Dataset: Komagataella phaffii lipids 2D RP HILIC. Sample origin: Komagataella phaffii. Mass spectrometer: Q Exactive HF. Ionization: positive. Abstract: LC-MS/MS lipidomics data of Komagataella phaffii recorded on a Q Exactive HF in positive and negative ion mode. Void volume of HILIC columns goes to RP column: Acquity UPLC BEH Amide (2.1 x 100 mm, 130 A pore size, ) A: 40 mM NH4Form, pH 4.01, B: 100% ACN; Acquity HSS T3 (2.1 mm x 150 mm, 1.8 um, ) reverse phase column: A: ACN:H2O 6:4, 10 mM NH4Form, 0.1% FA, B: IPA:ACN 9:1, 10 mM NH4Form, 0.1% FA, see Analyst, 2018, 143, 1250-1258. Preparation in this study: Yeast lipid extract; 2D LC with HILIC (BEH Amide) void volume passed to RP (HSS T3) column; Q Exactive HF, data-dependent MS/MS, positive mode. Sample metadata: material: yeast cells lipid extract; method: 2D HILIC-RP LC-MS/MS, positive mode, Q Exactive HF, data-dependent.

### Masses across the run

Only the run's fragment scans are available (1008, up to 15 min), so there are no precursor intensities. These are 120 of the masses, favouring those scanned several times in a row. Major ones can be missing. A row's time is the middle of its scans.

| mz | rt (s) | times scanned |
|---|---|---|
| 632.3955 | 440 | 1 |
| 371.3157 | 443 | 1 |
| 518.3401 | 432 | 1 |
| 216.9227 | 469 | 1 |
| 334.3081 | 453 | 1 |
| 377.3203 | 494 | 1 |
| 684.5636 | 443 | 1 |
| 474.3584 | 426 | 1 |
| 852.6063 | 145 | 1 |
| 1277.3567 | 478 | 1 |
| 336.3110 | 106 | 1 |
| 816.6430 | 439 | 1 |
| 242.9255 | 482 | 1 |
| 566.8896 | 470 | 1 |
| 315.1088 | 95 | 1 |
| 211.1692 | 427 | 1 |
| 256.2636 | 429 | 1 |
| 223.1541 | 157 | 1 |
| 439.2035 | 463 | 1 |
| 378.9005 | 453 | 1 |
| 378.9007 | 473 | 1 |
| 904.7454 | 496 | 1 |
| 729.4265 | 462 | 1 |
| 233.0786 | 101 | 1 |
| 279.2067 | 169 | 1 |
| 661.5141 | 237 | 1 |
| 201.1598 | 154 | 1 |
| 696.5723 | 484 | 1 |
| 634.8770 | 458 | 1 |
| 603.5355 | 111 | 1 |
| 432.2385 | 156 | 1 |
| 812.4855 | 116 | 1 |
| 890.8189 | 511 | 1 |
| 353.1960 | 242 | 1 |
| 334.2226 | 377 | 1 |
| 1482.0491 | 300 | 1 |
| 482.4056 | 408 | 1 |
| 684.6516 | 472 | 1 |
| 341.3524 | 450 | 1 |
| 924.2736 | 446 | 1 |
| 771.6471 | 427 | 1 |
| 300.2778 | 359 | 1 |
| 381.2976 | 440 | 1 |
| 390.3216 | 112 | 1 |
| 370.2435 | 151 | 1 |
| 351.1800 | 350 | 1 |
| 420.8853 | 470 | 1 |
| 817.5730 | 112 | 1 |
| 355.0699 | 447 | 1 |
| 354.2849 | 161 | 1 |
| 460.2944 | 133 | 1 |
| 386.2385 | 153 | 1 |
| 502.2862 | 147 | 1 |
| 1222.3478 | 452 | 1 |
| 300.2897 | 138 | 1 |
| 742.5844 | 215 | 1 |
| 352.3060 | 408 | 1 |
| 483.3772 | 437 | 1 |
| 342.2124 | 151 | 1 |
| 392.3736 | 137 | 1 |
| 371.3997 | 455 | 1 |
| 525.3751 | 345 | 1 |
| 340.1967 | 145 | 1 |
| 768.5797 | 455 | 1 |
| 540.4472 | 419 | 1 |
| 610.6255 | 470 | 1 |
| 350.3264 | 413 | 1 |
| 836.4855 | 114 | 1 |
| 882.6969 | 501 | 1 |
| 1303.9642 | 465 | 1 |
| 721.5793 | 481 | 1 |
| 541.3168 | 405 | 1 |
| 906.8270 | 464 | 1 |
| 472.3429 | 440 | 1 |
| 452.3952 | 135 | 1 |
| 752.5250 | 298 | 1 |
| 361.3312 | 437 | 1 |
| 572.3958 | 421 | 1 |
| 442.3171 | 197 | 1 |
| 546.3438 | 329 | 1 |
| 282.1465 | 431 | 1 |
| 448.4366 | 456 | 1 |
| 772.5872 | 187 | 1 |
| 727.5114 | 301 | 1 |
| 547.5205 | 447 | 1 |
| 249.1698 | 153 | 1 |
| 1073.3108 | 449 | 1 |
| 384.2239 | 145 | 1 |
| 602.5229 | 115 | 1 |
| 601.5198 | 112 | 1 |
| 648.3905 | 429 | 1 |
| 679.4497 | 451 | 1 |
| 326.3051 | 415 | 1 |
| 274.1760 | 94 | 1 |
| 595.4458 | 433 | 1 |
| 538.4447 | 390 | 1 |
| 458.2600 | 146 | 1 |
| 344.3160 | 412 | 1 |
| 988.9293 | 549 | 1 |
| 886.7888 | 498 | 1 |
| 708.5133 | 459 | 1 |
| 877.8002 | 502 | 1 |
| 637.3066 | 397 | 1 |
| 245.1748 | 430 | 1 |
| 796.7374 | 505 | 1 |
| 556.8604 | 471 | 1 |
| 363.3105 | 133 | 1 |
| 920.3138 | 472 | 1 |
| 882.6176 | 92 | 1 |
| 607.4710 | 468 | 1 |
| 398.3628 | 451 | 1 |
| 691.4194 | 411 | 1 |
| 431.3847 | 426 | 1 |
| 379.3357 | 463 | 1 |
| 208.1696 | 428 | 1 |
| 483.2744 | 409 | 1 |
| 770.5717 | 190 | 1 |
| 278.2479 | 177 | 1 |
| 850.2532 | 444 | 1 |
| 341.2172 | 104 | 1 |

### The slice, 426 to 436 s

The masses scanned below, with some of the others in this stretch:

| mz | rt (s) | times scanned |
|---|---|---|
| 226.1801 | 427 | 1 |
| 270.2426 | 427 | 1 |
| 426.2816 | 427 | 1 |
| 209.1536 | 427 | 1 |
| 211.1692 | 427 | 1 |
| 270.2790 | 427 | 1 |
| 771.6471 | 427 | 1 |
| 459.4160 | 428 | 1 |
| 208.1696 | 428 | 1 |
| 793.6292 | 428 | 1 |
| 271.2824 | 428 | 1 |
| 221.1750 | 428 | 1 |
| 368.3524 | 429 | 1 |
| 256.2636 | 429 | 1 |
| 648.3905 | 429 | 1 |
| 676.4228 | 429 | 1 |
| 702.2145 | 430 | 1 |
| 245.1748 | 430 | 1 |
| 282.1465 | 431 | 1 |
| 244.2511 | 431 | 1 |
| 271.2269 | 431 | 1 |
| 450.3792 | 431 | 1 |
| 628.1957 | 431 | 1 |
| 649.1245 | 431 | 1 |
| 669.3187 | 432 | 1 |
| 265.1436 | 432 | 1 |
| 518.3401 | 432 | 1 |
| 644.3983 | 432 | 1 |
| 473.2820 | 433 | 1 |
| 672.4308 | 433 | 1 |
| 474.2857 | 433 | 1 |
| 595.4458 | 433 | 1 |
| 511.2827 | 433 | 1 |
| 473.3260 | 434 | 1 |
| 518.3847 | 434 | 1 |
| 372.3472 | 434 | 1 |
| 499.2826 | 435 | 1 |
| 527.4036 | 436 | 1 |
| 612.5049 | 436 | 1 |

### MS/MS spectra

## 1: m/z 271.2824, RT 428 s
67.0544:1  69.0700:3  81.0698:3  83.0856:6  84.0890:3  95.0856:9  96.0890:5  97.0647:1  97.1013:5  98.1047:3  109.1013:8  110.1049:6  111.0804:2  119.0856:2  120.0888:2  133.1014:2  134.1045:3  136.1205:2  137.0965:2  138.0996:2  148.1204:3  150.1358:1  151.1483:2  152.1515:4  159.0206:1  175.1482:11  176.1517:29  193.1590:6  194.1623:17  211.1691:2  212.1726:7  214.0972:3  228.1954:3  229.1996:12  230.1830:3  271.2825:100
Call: By mass alone: 69.0700 C5H9+.

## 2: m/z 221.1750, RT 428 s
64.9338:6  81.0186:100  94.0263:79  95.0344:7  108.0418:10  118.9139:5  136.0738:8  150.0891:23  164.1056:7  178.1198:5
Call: Formula candidates: C11H25O4+, score 0.76. Top candidate: [M+H]+ of C11H24O4.

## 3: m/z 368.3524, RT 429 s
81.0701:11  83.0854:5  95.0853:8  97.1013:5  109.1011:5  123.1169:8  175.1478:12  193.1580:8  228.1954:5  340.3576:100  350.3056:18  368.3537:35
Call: Best ion formula, uncertain: C23H46NO2+. (p = 0.81).
Peak formulas, by exact mass:
- 81.0701 C6H9+
- 83.0854 C6H11+
- 95.0853 C7H11+
- 97.1013 C7H13+
- 109.1011 C8H13+
- 123.1169 C9H15+
- 175.1478 C13H19+
- 193.1580 C13H21O+
- 228.1954 C13H26NO2+
- 340.3576 C22H46NO+ loss of CO
- 368.3537 C23H46NO2+ precursor

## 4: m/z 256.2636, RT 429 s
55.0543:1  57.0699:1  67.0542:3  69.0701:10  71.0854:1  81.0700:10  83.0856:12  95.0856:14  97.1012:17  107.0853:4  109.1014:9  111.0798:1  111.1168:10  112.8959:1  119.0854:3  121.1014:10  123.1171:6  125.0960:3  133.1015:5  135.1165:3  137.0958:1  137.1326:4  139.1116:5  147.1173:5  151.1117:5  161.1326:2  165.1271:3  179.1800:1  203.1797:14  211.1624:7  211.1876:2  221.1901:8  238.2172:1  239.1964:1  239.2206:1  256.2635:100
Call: Ion formula C16H34NO+; adduct and structure open. (p = 1.00).
Peak formulas, by exact mass:
- 55.0543 C4H7+
- 57.0699 C4H9+
- 67.0542 C5H7+
- 69.0701 C5H9+
- 71.0854 C5H11+
- 81.0700 C6H9+
- 83.0856 C6H11+
- 95.0856 C7H11+
- 97.1012 C7H13+
- 107.0853 C8H11+
- 109.1014 C8H13+
- 111.0798 C7H11O+
- 111.1168 C8H15+
- 121.1014 C9H13+
- 123.1171 C9H15+
- 125.0960 C8H13O+
- 135.1165 C10H15+
- 137.1326 C10H17+
- 139.1116 C9H15O+
- 179.1800 C13H23+
- 256.2635 C16H34NO+ precursor

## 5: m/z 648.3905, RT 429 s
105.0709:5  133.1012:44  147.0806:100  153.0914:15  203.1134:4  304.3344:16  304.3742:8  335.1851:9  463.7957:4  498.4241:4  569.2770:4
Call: Best ion formula, uncertain: C39H54NO7+. (p = 0.55).
Peak formulas, by exact mass:
- 105.0709 C8H9+
- 133.1012 C10H13+
- 147.0806 C10H11O+
- 153.0914 C9H13O2+
- 335.1851 C19H27O5+

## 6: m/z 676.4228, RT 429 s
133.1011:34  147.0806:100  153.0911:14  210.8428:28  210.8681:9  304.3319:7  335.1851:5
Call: By mass alone: 133.1011 C10H13+. Formula candidates: C41H58NO7+, score 0.28.

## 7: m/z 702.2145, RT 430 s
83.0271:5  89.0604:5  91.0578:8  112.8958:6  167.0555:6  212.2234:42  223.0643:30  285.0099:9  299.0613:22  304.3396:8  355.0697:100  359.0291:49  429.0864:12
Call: Likely siloxane background ion. (p = 0.95)

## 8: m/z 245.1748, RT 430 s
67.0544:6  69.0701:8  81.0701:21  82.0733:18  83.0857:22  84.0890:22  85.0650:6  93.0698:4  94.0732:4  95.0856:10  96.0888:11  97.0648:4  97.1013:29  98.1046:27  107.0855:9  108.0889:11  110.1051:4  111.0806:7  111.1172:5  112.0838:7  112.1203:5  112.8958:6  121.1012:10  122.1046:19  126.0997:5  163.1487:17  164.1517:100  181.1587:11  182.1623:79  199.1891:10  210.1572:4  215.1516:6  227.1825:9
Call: Likely formula C13H24O4 ([M+H]+, ion C13H25O4+). Much of the strong signal is not assigned to this ion.

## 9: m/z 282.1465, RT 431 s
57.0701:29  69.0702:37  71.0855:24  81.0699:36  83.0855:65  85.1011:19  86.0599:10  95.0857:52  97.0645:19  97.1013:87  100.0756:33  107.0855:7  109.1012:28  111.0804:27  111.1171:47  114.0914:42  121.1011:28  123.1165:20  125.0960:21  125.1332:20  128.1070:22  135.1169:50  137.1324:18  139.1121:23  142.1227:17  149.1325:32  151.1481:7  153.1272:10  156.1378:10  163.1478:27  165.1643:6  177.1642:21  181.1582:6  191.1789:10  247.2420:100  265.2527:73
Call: Best ion formula, uncertain: C13H25KNO3+. This ion alone may not settle the call. (p = 0.85).
Peak formulas, by exact mass:
- 57.0701 C4H9+
- 69.0702 C5H9+
- 71.0855 C5H11+
- 81.0699 C6H9+
- 83.0855 C6H11+
- 85.1011 C6H13+
- 86.0599 C4H8NO+
- 95.0857 C7H11+
- 97.0645 C6H9O+
- 97.1013 C7H13+
- 100.0756 C5H10NO+
- 107.0855 C8H11+
- 109.1012 C8H13+
- 111.0804 C7H11O+
- 111.1171 C8H15+
- 114.0914 C6H12NO+
- 121.1011 C9H13+
- 123.1165 C9H15+
- 125.0960 C8H13O+
- 125.1332 C9H17+
- 128.1070 C7H14NO+
- 135.1169 C10H15+
- 137.1324 C10H17+
- 139.1121 C9H15O+
- 142.1227 C8H16NO+
- 149.1325 C11H17+
- 151.1481 C11H19+
- 153.1272 C10H17O+
- 156.1378 C9H18NO+
- 163.1478 C12H19+
- 165.1643 C12H21+
- 177.1642 C13H21+
- 181.1582 C12H21O+

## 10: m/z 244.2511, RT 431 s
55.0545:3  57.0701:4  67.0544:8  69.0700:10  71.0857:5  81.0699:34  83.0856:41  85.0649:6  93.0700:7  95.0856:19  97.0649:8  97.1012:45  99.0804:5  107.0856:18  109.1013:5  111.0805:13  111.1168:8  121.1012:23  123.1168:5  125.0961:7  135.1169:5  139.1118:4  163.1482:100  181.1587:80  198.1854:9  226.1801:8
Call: No confident match or formula.

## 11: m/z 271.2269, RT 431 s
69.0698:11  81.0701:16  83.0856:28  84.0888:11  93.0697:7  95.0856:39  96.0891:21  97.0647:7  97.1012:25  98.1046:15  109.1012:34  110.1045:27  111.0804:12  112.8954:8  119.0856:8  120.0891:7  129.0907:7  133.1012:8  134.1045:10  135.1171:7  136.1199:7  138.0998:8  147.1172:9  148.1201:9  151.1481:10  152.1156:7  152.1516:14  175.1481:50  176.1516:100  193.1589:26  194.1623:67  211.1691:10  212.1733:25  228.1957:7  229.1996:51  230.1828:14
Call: By mass alone: 151.1481 C11H19+, 109.1012 C8H13+, 97.1012 C7H13+, 95.0856 C7H11+, 83.0856 C6H11+, 81.0701 C6H9+, 69.0698 C5H9+.

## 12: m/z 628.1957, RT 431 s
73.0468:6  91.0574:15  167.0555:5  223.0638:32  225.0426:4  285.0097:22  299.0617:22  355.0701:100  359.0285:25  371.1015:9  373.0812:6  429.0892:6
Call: Likely siloxane background ion. (p = 0.95)

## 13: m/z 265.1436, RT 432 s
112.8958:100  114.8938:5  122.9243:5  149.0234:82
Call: Likely formula C15H20O4 ([M+H]+, ion C15H21O4+). Much of the strong signal is not assigned to this ion.

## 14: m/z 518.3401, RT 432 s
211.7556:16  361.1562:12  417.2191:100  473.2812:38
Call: Mass differences fit C2H7N to 473.2812. Formula candidates: C30H49NO4P+, score 0.70. Top candidate: [M+H]+ of C30H48NO4P. Assuming C30H49NO4P+: fragment formulas: 473.2812 C28H42O4P+, 417.2191 C24H34O4P+, 361.1562 C20H26O4P+.

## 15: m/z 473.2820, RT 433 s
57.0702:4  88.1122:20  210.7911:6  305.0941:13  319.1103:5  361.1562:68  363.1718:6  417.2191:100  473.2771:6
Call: Likely formula C28H41O4P ([M+H]+, ion C28H42O4P+). (p = 0.91).
Peak formulas, by exact mass:
- 57.0702 C4H9+
- 305.0941 C16H18O4P+
- 319.1103 C17H20O4P+
- 361.1562 C20H26O4P+
- 363.1718 C20H28O4P+
- 417.2191 C24H34O4P+ loss of C4H8
- 473.2771 C28H42O4P+ precursor
Ranked candidates for C28H41O4P [M+H]+:
- CC(C)(C)c1cc2c(c(C(C)(C)C)c1)OP(=O)(O)Oc1c-2cc(C(C)(C)C)cc1C(C)(C)C (0.49)
- CCCc1cc2c(c(C(C)(C)C)c1)OP(=O)(O)Oc1c(cc(CCC)cc1C(C)(C)C)CC2 (0.03)
- other (0.48)

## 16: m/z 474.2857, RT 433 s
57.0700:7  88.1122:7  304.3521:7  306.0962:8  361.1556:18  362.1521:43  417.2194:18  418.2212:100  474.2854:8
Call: Best ion formula, uncertain: C28H42O4P+. What was isolated is the M+1 isotope of that ion.

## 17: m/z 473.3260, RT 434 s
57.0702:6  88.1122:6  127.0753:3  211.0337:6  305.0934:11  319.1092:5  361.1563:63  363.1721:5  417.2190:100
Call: By mass alone: 88.1122 C5H14N+, 57.0702 C4H9+.

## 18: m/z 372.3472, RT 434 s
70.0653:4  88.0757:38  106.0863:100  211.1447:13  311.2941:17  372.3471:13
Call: Likely N,N-bis(2-hydroxyethyl)octadecanamide, CCCCCCCCCCCCCCCCCC(=O)N(CCO)CCO or a close isomer (C22H45NO3, [M+H]+). (p = 0.77). Class: Fatty Acyls.
Peak formulas, by exact mass:
- 88.0757 C4H10NO+
- 106.0863 C4H12NO2+
- 311.2941 C20H39O2+ loss of C2H7NO
- 372.3471 C22H46NO3+ precursor

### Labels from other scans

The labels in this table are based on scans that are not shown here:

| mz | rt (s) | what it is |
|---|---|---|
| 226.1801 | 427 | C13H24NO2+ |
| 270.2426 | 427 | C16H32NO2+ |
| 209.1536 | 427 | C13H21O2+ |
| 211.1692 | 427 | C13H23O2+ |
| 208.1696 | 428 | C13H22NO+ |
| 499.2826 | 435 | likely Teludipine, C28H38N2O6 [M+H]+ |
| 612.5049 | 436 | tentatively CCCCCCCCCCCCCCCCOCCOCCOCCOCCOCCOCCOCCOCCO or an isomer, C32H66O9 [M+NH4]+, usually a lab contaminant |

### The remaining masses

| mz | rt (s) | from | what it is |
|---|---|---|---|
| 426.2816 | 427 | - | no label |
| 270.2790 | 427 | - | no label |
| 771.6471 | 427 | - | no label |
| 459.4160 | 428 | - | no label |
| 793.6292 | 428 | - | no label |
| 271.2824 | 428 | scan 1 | no label |
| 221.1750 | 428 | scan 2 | no label |
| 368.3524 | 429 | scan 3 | tentatively C23H46NO2+ |
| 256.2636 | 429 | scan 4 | C16H34NO+ |
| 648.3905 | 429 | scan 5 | tentatively C39H54NO7+ |
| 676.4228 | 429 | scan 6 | no label |
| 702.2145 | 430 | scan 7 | probably a siloxane background ion |
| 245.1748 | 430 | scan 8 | probably C13H24O4 [M+H]+ (the spectrum may be mixed) |
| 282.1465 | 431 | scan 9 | tentatively C13H25KNO3+ |
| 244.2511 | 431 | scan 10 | no label |
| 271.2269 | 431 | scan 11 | no label |
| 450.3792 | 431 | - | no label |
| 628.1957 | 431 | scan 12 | probably a siloxane background ion |
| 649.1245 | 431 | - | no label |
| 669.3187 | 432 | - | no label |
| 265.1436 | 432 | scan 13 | probably C15H20O4 [M+H]+ (the spectrum may be mixed) |
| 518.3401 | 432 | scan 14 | no label |
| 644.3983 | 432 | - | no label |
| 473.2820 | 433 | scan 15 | probably C28H41O4P [M+H]+ |
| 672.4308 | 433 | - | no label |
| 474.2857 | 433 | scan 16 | perhaps an isotope peak of C28H42O4P+ |
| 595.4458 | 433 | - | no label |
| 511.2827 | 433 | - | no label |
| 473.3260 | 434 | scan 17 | no label |
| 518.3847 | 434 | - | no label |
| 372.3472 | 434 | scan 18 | likely N,N-bis(2-hydroxyethyl)octadecanamide or an isomer, C22H45NO3 [M+H]+, usually a lab contaminant |
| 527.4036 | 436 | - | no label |